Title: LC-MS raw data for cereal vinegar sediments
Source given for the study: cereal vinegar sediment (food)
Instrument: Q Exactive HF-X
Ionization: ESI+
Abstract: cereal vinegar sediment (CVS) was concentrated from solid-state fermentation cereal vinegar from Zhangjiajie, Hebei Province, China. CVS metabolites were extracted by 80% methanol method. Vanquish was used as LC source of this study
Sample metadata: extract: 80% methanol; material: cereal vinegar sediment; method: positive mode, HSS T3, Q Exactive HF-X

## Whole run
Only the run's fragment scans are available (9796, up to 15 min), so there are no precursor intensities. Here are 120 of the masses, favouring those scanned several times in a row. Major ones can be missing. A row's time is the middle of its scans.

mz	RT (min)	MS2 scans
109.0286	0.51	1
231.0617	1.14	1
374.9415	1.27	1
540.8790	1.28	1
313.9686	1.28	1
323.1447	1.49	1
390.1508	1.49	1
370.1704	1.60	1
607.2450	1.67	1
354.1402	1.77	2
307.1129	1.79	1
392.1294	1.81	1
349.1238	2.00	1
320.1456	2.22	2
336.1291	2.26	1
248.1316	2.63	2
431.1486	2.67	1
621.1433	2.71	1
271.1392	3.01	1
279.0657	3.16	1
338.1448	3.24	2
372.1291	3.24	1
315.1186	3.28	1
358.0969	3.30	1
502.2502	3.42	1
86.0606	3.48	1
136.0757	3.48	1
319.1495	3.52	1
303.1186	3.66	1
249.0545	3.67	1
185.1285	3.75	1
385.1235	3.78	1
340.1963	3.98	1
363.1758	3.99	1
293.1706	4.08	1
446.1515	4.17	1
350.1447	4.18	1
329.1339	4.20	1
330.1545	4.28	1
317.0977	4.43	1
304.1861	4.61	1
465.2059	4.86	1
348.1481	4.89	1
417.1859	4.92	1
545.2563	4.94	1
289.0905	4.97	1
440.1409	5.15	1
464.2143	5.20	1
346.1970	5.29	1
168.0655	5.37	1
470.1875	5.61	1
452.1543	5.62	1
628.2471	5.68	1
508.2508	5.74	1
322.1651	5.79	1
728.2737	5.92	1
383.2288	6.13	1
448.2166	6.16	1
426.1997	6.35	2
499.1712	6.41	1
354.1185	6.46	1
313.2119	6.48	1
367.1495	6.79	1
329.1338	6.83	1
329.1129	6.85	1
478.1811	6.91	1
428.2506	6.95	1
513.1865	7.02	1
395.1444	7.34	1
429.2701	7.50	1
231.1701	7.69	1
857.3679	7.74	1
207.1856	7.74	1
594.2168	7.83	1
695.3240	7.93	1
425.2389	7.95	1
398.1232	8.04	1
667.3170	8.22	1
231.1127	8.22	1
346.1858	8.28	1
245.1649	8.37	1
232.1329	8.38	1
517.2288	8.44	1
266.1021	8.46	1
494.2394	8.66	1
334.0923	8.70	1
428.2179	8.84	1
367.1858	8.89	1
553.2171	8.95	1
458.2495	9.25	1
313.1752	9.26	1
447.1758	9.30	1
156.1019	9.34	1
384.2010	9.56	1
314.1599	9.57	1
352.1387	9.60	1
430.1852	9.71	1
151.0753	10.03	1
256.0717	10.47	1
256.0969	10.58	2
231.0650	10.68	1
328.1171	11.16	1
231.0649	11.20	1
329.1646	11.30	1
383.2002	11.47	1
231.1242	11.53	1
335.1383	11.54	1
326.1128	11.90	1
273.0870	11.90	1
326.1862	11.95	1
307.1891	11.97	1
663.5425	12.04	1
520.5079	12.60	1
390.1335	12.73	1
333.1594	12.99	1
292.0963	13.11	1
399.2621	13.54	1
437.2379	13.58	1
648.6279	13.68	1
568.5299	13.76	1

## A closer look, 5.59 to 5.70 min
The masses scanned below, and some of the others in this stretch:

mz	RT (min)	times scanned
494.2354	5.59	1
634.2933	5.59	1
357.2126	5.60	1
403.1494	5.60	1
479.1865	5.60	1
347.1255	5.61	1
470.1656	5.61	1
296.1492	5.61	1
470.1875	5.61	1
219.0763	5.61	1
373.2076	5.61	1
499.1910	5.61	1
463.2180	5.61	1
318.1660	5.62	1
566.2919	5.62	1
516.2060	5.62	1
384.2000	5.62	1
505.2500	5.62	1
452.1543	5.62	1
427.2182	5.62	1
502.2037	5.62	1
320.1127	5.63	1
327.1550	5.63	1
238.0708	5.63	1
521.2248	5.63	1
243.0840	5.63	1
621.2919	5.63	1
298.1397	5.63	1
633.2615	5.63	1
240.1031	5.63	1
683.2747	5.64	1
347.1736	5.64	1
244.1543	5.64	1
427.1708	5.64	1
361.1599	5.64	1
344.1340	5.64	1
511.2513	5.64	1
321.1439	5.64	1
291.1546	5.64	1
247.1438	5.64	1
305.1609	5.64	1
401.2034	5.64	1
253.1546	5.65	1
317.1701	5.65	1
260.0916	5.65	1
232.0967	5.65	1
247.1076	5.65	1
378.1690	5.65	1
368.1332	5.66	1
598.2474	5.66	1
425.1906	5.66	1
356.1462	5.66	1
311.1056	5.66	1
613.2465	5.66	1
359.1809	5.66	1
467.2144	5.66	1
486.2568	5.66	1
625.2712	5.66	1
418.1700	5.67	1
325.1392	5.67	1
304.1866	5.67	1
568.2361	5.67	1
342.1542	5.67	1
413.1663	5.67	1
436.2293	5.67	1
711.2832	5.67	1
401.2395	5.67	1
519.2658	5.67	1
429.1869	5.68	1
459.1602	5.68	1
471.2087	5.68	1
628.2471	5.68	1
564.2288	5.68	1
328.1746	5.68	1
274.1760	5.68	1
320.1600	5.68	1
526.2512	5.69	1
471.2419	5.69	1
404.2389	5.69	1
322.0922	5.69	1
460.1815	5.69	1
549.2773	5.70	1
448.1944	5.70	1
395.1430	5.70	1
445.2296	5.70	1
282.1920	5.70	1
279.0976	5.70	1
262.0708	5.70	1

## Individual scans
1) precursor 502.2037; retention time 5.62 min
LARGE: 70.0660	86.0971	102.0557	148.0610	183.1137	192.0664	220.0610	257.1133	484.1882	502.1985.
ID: Low-mass fragments fit 148.0610 C5H10NO4+, 102.0557 C4H8NO2+, 86.0971 C5H12N+, 70.0660 C4H8N+. Often a marker: 86.0971 (leucine or isoleucine immonium), 70.0660 (proline immonium); isomers are possible.

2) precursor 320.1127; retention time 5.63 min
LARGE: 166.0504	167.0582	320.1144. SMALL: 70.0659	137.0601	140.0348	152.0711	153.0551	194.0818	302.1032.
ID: The ion is C16H18NO6+.
Fragment ions:
  137.0601 = C8H9O2+
  140.0348 = C6H6NO3+
  152.0711 = C8H10NO2+
  153.0551 = C8H9O3+
  166.0504 = C8H8NO3+
  167.0582 = C8H9NO3+•
  194.0818 = C10H12NO3+
  302.1032 = C16H16NO5+ (loss of H2O)
  320.1144 = C16H18NO6+ precursor

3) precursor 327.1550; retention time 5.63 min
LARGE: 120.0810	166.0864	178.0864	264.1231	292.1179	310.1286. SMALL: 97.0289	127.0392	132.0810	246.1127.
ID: Ion C15H23N2O6+, likely [M+H]+ of C15H22N2O6; structure open.

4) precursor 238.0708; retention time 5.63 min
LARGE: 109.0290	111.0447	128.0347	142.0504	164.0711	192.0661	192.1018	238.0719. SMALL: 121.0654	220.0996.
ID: Ion C11H12NO5+, likely [M+H]+ of C11H11NO5; structure open.
Fragment ions:
  109.0290 = C6H5O2+
  111.0447 = C6H7O2+
  121.0654 = C8H9O+
  128.0347 = C5H6NO3+
  142.0504 = C6H8NO3+ (loss of C5H4O2)
  164.0711 = C9H10NO2+ (loss of C2H2O3)
  192.0661 = C10H10NO3+ (loss of CH2O2)
  238.0719 = C11H12NO5+ precursor

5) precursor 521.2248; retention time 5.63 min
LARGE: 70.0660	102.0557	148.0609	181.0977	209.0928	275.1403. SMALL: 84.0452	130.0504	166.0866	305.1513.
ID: Ranked ion formulas (unconfirmed): C24H33N4O9+ 0.16. Low-mass fragments fit 130.0504 C5H8NO3+, 102.0557 C4H8NO2+, 84.0452 C4H6NO+, 70.0660 C4H8N+. Often a marker: 84.0452 (glutamate or glutamine fragment), 70.0660 (proline immonium); isomers are possible.

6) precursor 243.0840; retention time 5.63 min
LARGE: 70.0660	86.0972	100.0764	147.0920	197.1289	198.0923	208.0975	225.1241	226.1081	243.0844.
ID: Low-mass fragments fit 147.0920 C9H11N2+, 100.0764 C5H10NO+.

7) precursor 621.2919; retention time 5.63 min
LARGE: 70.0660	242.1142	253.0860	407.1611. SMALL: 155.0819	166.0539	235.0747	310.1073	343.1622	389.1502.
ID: Low-mass fragments fit 155.0819 C7H11N2O2+, 70.0660 C4H8N+. Often a marker: 70.0660 (proline immonium); isomers are possible.

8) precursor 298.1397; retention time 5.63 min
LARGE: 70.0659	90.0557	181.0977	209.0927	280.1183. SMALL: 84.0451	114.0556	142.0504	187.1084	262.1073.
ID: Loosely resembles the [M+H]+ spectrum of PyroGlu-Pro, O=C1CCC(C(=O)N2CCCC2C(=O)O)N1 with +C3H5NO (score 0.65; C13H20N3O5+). Ranked ion formulas (unconfirmed): C13H20N3O5+ 0.42. Low-mass fragments fit 142.0504 C6H8NO3+, 114.0556 C5H8NO2+, 90.0557 C3H8NO2+, 84.0451 C4H6NO+, 70.0659 C4H8N+. Often a marker: 84.0451 (glutamate or glutamine fragment), 70.0659 (proline immonium); isomers are possible.

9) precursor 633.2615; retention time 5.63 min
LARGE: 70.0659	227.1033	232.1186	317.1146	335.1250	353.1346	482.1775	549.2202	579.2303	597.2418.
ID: Ranked ion formulas (unconfirmed): C26H41N4O14+ 0.49. Losses from the precursor: 2 H2O to 597.2418. Low-mass fragments fit 70.0659 C4H8N+. Often a marker: 70.0659 (proline immonium); isomers are possible.

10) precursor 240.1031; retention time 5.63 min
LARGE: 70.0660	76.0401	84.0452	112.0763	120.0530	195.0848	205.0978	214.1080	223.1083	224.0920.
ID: Low-mass fragments fit 76.0401 C2H6NO2+, 70.0660 C4H8N+. Often a marker: 70.0660 (proline immonium); isomers are possible.

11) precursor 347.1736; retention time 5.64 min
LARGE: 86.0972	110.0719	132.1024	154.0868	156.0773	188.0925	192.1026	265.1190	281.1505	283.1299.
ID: Low-mass fragments fit 156.0773 C6H10N3O2+, 154.0868 C8H12NO2+, 132.1024 C6H14NO2+, 110.0719 C5H8N3+, 86.0972 C5H12N+. Often a marker: 110.0719 (histidine immonium), 86.0972 (leucine or isoleucine immonium); isomers are possible.

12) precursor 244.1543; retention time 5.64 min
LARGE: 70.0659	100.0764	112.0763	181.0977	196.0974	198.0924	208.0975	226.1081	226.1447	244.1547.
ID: Tentative composition C12H22NO4+. The call may need more than this one scan.

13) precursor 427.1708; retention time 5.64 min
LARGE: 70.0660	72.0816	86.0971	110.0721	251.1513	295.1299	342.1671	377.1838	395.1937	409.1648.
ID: Losses from the precursor: C5H8O4 to 295.1299. Low-mass fragments fit 110.0721 C5H8N3+, 86.0971 C5H12N+, 72.0816 C4H10N+, 70.0660 C4H8N+. Often a marker: 110.0721 (histidine immonium), 86.0971 (leucine or isoleucine immonium), 70.0660 (proline immonium); isomers are possible.

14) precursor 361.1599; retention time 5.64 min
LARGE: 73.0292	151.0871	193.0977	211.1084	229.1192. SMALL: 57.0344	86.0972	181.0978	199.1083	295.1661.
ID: Tentative composition C15H25N2O8+.
Fragment ions:
  57.0344 = C3H5O+
  73.0292 = C3H5O2+
  86.0972 = C5H12N+
  151.0871 = C8H11N2O+
  181.0978 = C9H13N2O2+
  193.0977 = C10H13N2O2+
  199.1083 = C9H15N2O3+
  211.1084 = C10H15N2O3+
  229.1192 = C10H17N2O4+

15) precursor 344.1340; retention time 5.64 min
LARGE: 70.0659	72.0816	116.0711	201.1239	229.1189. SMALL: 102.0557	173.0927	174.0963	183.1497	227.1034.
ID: Ion C15H22NO8+, likely [M+H]+ of C15H21NO8; structure open. Likely class: Carboxylic acids and derivatives. A better scan would help confirm this.
Structure candidates for C15H21NO8 [M+H]+, most likely first:
  0.09 N-(1-deoxy-fructopyranos-1-yl)-tyrosine betaine, O=C(O)C(Cc1ccc(O)cc1)NCC1(O)OCC(O)C(O)C1O
  0.08 N-Fructosyl tyrosine, O=C(O)C(Cc1ccc(O)cc1)NCC1(O)OC(CO)C(O)C1O
  0.07 O=CC(NC(Cc1ccc(O)cc1)C(=O)O)C(O)C(O)C(O)CO (in silico)
  0.07 O=C(O)C(Cc1ccc(O)cc1)NCC(=O)C(O)C(O)C(O)CO
  0.03 O=C(O)C(Cc1ccc(O)cc1)NC1(CO)OC(CO)C(O)C1O
  0.66 not listed
Fragment ions:
  70.0659 = C4H8N+
  72.0816 = C4H10N+
  102.0557 = C4H8NO2+
  116.0711 = C5H10NO2+

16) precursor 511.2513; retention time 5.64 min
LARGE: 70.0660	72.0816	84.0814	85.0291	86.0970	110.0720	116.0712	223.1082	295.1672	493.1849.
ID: Low-mass fragments fit 116.0712 C5H10NO2+, 110.0720 C5H8N3+, 86.0970 C5H12N+, 85.0291 C4H5O2+, 84.0814 C5H10N+, 72.0816 C4H10N+, 70.0660 C4H8N+. Often a marker: 110.0720 (histidine immonium), 86.0970 (leucine or isoleucine immonium), 84.0814 (lysine or pipecolate immonium); isomers are possible.

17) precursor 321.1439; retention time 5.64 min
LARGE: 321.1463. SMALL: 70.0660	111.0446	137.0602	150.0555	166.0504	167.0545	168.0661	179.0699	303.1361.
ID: Tentative composition C16H21N2O5+.
Fragment ions:
  70.0660 = C4H8N+
  111.0446 = C6H7O2+
  137.0602 = C8H9O2+
  150.0555 = C8H8NO2+
  166.0504 = C8H8NO3+
  168.0661 = C8H10NO3+
  303.1361 = C16H19N2O4+ (loss of H2O)
  321.1463 = C16H21N2O5+ precursor

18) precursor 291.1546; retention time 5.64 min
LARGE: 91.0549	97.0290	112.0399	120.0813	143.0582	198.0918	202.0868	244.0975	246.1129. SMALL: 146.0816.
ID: Tentative composition C12H23N2O6+. Another ion of the same compound would help confirm this.
Fragment ions:
  91.0549 = C7H7+
  97.0290 = C5H5O2+
  112.0399 = C5H6NO2+
  120.0813 = C8H10N+
  146.0816 = C6H12NO3+
  202.0868 = C12H12NO2+

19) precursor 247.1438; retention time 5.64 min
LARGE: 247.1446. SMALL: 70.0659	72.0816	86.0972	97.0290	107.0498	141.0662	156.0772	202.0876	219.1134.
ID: Tentative composition C14H19N2O2+. Another ion of the same compound would help confirm this.
Fragment ions:
  70.0659 = C4H8N+
  72.0816 = C4H10N+
  86.0972 = C5H12N+
  97.0290 = C5H5O2+
  107.0498 = C7H7O+
  141.0662 = C6H9N2O2+
  202.0876 = C12H12NO2+ (loss of C2H7N)
  219.1134 = C12H15N2O2+ (loss of C2H4)
  247.1446 = C14H19N2O2+ precursor

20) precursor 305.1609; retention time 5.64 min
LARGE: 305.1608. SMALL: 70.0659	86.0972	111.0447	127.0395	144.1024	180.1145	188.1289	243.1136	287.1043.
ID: C15H21N4O3+ fits the precursor's mass; [M+H]+ of C15H20N4O3. Structure not assigned.
Fragment ions:
  70.0659 = C4H8N+
  86.0972 = C5H12N+
  111.0447 = C6H7O2+
  127.0395 = C6H7O3+
  144.1024 = C7H14NO2+
  180.1145 = C9H14N3O+
  188.1289 = C9H18NO3+
  243.1136 = C14H15N2O2+ (loss of CH6N2O)
  305.1608 = C15H21N4O3+ precursor

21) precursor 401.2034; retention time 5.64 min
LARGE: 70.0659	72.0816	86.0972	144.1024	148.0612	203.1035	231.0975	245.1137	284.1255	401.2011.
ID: Ranked ion formulas (unconfirmed): C17H29N4O7+ 0.44. Low-mass fragments fit 148.0612 C5H10NO4+, 144.1024 C7H14NO2+, 86.0972 C5H12N+, 72.0816 C4H10N+, 70.0659 C4H8N+. Often a marker: 86.0972 (leucine or isoleucine immonium), 70.0659 (proline immonium); isomers are possible.

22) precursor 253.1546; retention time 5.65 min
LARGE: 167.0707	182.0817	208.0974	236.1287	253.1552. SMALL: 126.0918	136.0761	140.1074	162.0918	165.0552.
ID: The ion is C13H21N2O3+.
Fragment ions:
  126.0918 = C7H12NO+
  136.0761 = C8H10NO+
  140.1074 = C8H14NO+
  162.0918 = C10H12NO+ (loss of C3H9NO2)
  165.0552 = C9H9O3+ (loss of C4H12N2)
  167.0707 = C9H11O3+ (loss of C4H10N2)
  182.0817 = C9H12NO3+ (loss of C4H9N)
  208.0974 = C11H14NO3+ (loss of C2H7N)
  236.1287 = C13H18NO3+ (loss of NH3)
  253.1552 = C13H21N2O3+ precursor

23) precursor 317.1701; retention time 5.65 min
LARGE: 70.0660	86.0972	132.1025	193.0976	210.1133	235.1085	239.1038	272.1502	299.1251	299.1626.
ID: The ion is C14H25N2O6+.
Fragment ions:
  70.0660 = C4H8N+
  86.0972 = C5H12N+
  132.1025 = C6H14NO2+
  210.1133 = C11H16NO3+
  235.1085 = C12H15N2O3+
  239.1038 = C11H15N2O4+
  272.1502 = C13H22NO5+ (loss of CH3NO)
  299.1626 = C14H23N2O5+ (loss of H2O)

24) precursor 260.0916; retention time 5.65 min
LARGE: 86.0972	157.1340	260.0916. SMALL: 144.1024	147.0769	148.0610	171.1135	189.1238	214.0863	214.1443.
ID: The ion is C14H14NO4+. A better scan would help confirm this.

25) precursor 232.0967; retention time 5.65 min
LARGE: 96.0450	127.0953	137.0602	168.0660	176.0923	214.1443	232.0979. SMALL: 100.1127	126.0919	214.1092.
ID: Tentative composition C13H14NO3+. Another ion of the same compound would help confirm this.

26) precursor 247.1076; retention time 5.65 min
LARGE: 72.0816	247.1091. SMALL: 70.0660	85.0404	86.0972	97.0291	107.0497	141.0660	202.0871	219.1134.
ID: The ion is C13H15N2O3+.
Fragment ions:
  70.0660 = C4H8N+
  72.0816 = C4H10N+
  85.0404 = C3H5N2O+
  97.0291 = C5H5O2+
  107.0497 = C7H7O+
  141.0660 = C6H9N2O2+
  202.0871 = C12H12NO2+ (loss of CH3NO)
  219.1134 = C12H15N2O2+ (loss of CO)
  247.1091 = C13H15N2O3+ precursor

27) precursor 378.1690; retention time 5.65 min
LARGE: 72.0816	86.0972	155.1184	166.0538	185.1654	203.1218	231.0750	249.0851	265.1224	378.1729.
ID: Ranked ion formulas (unconfirmed): C15H28N3O6S+ 0.65. If right, neutral C15H27N3O6S, [M+H]+. Assuming C15H28N3O6S+: fragment formulas: 265.1224 C10H21N2O4S+, 203.1218 C9H19N2OS+, 185.1654 C10H21N2O+, 166.0538 C5H12NO3S+, 155.1184 C8H15N2O+, 86.0972 C5H12N+, 72.0816 C4H10N+.

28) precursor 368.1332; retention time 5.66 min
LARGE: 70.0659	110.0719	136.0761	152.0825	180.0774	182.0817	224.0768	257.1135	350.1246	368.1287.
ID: Losses from the precursor: H2O to 350.1246. Low-mass fragments fit 152.0825 C7H10N3O+, 136.0761 C8H10NO+, 110.0719 C5H8N3+, 70.0659 C4H8N+. Often a marker: 136.0761 (tyrosine immonium), 110.0719 (histidine immonium), 70.0659 (proline immonium); isomers are possible.

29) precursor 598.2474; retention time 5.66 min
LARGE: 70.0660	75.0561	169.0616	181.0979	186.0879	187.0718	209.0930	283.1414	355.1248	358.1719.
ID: Tentative composition C24H36N7O11+.
Fragment ions:
  70.0660 = C4H8N+
  75.0561 = C2H7N2O+
  169.0616 = C7H9N2O3+
  181.0979 = C9H13N2O2+
  186.0879 = C7H12N3O3+
  187.0718 = C7H11N2O4+
  209.0930 = C10H13N2O3+
  283.1414 = C12H19N4O4+
  355.1248 = C13H23O11+
  358.1719 = C13H28NO10+

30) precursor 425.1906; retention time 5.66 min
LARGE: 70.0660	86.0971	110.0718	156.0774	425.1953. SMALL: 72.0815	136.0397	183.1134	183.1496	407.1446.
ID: Ranked ion formulas (unconfirmed): C19H26N6NaO4+ 0.52. If right, neutral C19H26N6O4, [M+Na]+. Assuming C19H26N6NaO4+: peaks explained: 183.1496 C10H19N2O+, 183.1134 C9H15N2O2+, 156.0774 C6H10N3O2+, 136.0397 C7H6NO2+, 110.0718 C5H8N3+, 86.0971 C5H12N+, 72.0815 C4H10N+, 70.0660 C4H8N+.

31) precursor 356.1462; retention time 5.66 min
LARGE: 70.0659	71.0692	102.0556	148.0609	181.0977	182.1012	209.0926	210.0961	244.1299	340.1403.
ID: Low-mass fragments fit 102.0556 C4H8NO2+, 70.0659 C4H8N+. Often a marker: 70.0659 (proline immonium); isomers are possible.

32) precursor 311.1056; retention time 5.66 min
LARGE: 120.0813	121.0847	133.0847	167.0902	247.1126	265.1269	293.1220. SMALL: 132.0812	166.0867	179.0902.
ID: Low-mass fragments fit 132.0812 C9H10N+, 120.0813 C8H10N+. Often a marker: 120.0813 (phenylalanine immonium); isomers are possible.

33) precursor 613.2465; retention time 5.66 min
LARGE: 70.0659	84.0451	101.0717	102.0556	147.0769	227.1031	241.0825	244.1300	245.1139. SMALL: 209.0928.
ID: Low-mass fragments fit 147.0769 C5H11N2O3+, 102.0556 C4H8NO2+, 101.0717 C4H9N2O+, 84.0451 C4H6NO+, 70.0659 C4H8N+. Often a marker: 84.0451 (glutamate or glutamine fragment), 70.0659 (proline immonium); isomers are possible.

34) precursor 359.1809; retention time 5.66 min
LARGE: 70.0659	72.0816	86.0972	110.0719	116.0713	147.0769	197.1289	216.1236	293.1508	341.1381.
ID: Tentative composition C16H27N2O7+. Another ion of the same compound would help confirm this.
Fragment ions:
  70.0659 = C4H8N+
  72.0816 = C4H10N+
  86.0972 = C5H12N+
  116.0713 = C5H10NO2+
  147.0769 = C5H11N2O3+
  197.1289 = C10H17N2O2+
  216.1236 = C10H18NO4+
  293.1508 = C15H21N2O4+

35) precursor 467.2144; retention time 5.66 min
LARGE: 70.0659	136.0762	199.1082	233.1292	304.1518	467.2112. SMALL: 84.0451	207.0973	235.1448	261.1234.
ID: Low-mass fragments fit 136.0762 C8H10NO+, 84.0451 C4H6NO+, 70.0659 C4H8N+. Often a marker: 136.0762 (tyrosine immonium), 70.0659 (proline immonium); isomers are possible.

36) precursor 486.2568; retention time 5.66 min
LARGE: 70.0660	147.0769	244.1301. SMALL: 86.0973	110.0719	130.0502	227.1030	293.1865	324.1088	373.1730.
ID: Ion C21H36N5O8+, likely [M+H]+ of C21H35N5O8; structure open.
Fragment ions:
  70.0660 = C4H8N+
  86.0973 = C5H12N+
  110.0719 = C5H8N3+
  130.0502 = C5H8NO3+
  147.0769 = C5H11N2O3+
  227.1030 = C10H15N2O4+
  244.1301 = C10H18N3O4+
  293.1865 = C16H25N2O3+
  324.1088 = C15H18NO7+
  373.1730 = C15H25N4O7+

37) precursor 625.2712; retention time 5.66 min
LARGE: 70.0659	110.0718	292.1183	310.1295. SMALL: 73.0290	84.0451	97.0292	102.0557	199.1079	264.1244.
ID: Low-mass fragments fit 110.0718 C5H8N3+, 102.0557 C4H8NO2+, 97.0292 C5H5O2+, 84.0451 C4H6NO+, 73.0290 C3H5O2+, 70.0659 C4H8N+. Often a marker: 110.0718 (histidine immonium), 70.0659 (proline immonium); isomers are possible.

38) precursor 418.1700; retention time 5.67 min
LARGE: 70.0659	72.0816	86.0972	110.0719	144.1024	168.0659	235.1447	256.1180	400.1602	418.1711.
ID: Tentative composition C18H28NO10+. The call may need more than this one scan.
Fragment ions:
  168.0659 = C8H10NO3+
  418.1711 = C18H28NO10+ precursor

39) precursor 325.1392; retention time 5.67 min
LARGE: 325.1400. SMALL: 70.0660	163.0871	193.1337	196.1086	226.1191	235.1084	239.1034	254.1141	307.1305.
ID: Tentative composition C15H21N2O6+.
Fragment ions:
  70.0660 = C4H8N+
  163.0871 = C9H11N2O+
  193.1337 = C11H17N2O+
  235.1084 = C12H15N2O3+ (loss of C3H6O3)
  239.1034 = C11H15N2O4+ (loss of C4H6O2)
  307.1305 = C15H19N2O5+ (loss of H2O)
  325.1400 = C15H21N2O6+ precursor

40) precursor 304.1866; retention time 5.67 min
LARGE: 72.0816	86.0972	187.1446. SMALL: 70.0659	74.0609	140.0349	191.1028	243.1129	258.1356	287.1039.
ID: Ion C13H26N3O5+, likely [M+H]+ of C13H25N3O5; structure open. Likely class: Polypeptides.
Structure candidates for C13H25N3O5 [M+H]+, most likely first:
  0.29 Thr-Leu-Ala, CC(C)CC(NC(=O)C(N)C(C)O)C(=O)NC(C)C(=O)O
  0.12 Thr-Ile-Ala, CCC(C)C(NC(=O)C(N)C(C)O)C(=O)NC(C)C(=O)O
  0.59 not listed
Fragment ions:
  70.0659 = C4H8N+
  72.0816 = C4H10N+
  74.0609 = C3H8NO+
  86.0972 = C5H12N+
  140.0349 = C6H6NO3+
  187.1446 = C9H19N2O2+
  191.1028 = C7H15N2O4+
  258.1356 = C12H20NO5+ (loss of CH6N2)

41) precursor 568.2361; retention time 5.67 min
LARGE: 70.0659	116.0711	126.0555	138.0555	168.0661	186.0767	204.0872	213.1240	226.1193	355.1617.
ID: Ion C22H38N3O14+, likely [M+H]+ of C22H37N3O14; structure open. Likely class: Organooxygen compounds.
Fragment ions:
  70.0659 = C4H8N+
  116.0711 = C5H10NO2+
  126.0555 = C6H8NO2+
  138.0555 = C7H8NO2+
  168.0661 = C8H10NO3+
  186.0767 = C8H12NO4+
  204.0872 = C8H14NO5+
  213.1240 = C10H17N2O3+
  226.1193 = C10H16N3O3+
  355.1617 = C14H27O10+

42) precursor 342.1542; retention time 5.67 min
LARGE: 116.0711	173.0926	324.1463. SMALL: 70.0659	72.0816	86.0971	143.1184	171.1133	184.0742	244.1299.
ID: Losses from the precursor: H2O to 324.1463. Low-mass fragments fit 173.0926 C7H13N2O3+, 171.1133 C8H15N2O2+, 143.1184 C7H15N2O+, 116.0711 C5H10NO2+, 86.0971 C5H12N+, 72.0816 C4H10N+, 70.0659 C4H8N+. Often a marker: 70.0659 (proline immonium); isomers are possible.

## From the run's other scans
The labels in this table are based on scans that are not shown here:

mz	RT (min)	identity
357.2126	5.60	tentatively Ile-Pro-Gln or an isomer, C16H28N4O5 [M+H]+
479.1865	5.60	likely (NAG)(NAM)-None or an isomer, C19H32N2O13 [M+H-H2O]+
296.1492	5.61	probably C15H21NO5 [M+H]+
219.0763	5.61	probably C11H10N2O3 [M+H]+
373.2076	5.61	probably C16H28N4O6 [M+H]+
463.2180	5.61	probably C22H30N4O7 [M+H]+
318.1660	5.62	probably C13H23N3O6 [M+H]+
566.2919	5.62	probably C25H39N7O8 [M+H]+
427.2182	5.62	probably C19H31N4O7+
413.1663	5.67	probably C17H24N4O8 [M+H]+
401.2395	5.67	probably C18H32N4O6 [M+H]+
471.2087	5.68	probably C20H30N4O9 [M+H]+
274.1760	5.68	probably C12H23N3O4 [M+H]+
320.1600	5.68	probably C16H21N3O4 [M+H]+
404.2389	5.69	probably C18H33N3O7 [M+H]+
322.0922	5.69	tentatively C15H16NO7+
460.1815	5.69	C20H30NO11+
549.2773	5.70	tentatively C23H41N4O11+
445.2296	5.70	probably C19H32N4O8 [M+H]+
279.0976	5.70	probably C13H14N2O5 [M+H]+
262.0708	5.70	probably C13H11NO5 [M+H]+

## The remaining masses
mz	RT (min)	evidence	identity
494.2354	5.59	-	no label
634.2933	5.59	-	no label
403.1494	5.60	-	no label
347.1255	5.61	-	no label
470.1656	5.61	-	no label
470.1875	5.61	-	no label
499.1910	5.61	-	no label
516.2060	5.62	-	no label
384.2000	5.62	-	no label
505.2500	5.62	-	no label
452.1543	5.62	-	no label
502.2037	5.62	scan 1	no label
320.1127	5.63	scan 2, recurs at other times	C16H18NO6+ (perhaps background, or a peak's tail)
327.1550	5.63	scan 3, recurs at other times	probably C15H22N2O6 [M+H]+ (perhaps background, or a peak's tail)
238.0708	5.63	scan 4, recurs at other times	probably C11H11NO5 [M+H]+ (perhaps background, or a peak's tail)
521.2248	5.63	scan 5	no label
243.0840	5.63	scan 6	no label
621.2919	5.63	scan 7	no label
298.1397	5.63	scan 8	no label
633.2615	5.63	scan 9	no label
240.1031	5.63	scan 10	no label
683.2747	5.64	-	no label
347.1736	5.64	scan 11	no label
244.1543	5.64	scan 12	tentatively C12H22NO4+
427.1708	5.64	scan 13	no label
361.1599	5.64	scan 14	tentatively C15H25N2O8+
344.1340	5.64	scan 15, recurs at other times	probably C15H21NO8 [M+H]+ (perhaps background, or a peak's tail)
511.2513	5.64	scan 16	no label
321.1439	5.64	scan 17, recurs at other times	tentatively C16H21N2O5+ (perhaps background, or a peak's tail)
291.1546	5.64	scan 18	tentatively C12H23N2O6+
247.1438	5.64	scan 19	tentatively C14H19N2O2+
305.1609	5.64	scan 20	probably C15H20N4O3 [M+H]+
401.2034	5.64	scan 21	no label
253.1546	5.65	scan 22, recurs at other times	C13H21N2O3+ (perhaps background, or a peak's tail)
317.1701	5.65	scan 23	C14H25N2O6+
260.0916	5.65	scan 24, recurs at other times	probably C14H14NO4+ (perhaps background, or a peak's tail)
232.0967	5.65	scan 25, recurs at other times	tentatively C13H14NO3+ (perhaps background, or a peak's tail)
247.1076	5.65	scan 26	C13H15N2O3+
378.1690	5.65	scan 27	no label
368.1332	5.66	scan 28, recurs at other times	no label (perhaps background, or a peak's tail)
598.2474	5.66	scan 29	tentatively C24H36N7O11+
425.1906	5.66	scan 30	no label
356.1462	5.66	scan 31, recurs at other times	no label (perhaps background, or a peak's tail)
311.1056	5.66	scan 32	no label
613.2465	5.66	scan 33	no label
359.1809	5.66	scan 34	tentatively C16H27N2O7+
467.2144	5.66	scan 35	no label
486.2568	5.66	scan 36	probably C21H35N5O8 [M+H]+
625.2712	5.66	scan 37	no label
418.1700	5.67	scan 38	tentatively C18H28NO10+
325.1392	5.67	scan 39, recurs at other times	tentatively C15H21N2O6+ (perhaps background, or a peak's tail)
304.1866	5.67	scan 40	probably C13H25N3O5 [M+H]+
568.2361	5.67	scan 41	probably C22H37N3O14 [M+H]+
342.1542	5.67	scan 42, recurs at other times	no label (perhaps background, or a peak's tail)
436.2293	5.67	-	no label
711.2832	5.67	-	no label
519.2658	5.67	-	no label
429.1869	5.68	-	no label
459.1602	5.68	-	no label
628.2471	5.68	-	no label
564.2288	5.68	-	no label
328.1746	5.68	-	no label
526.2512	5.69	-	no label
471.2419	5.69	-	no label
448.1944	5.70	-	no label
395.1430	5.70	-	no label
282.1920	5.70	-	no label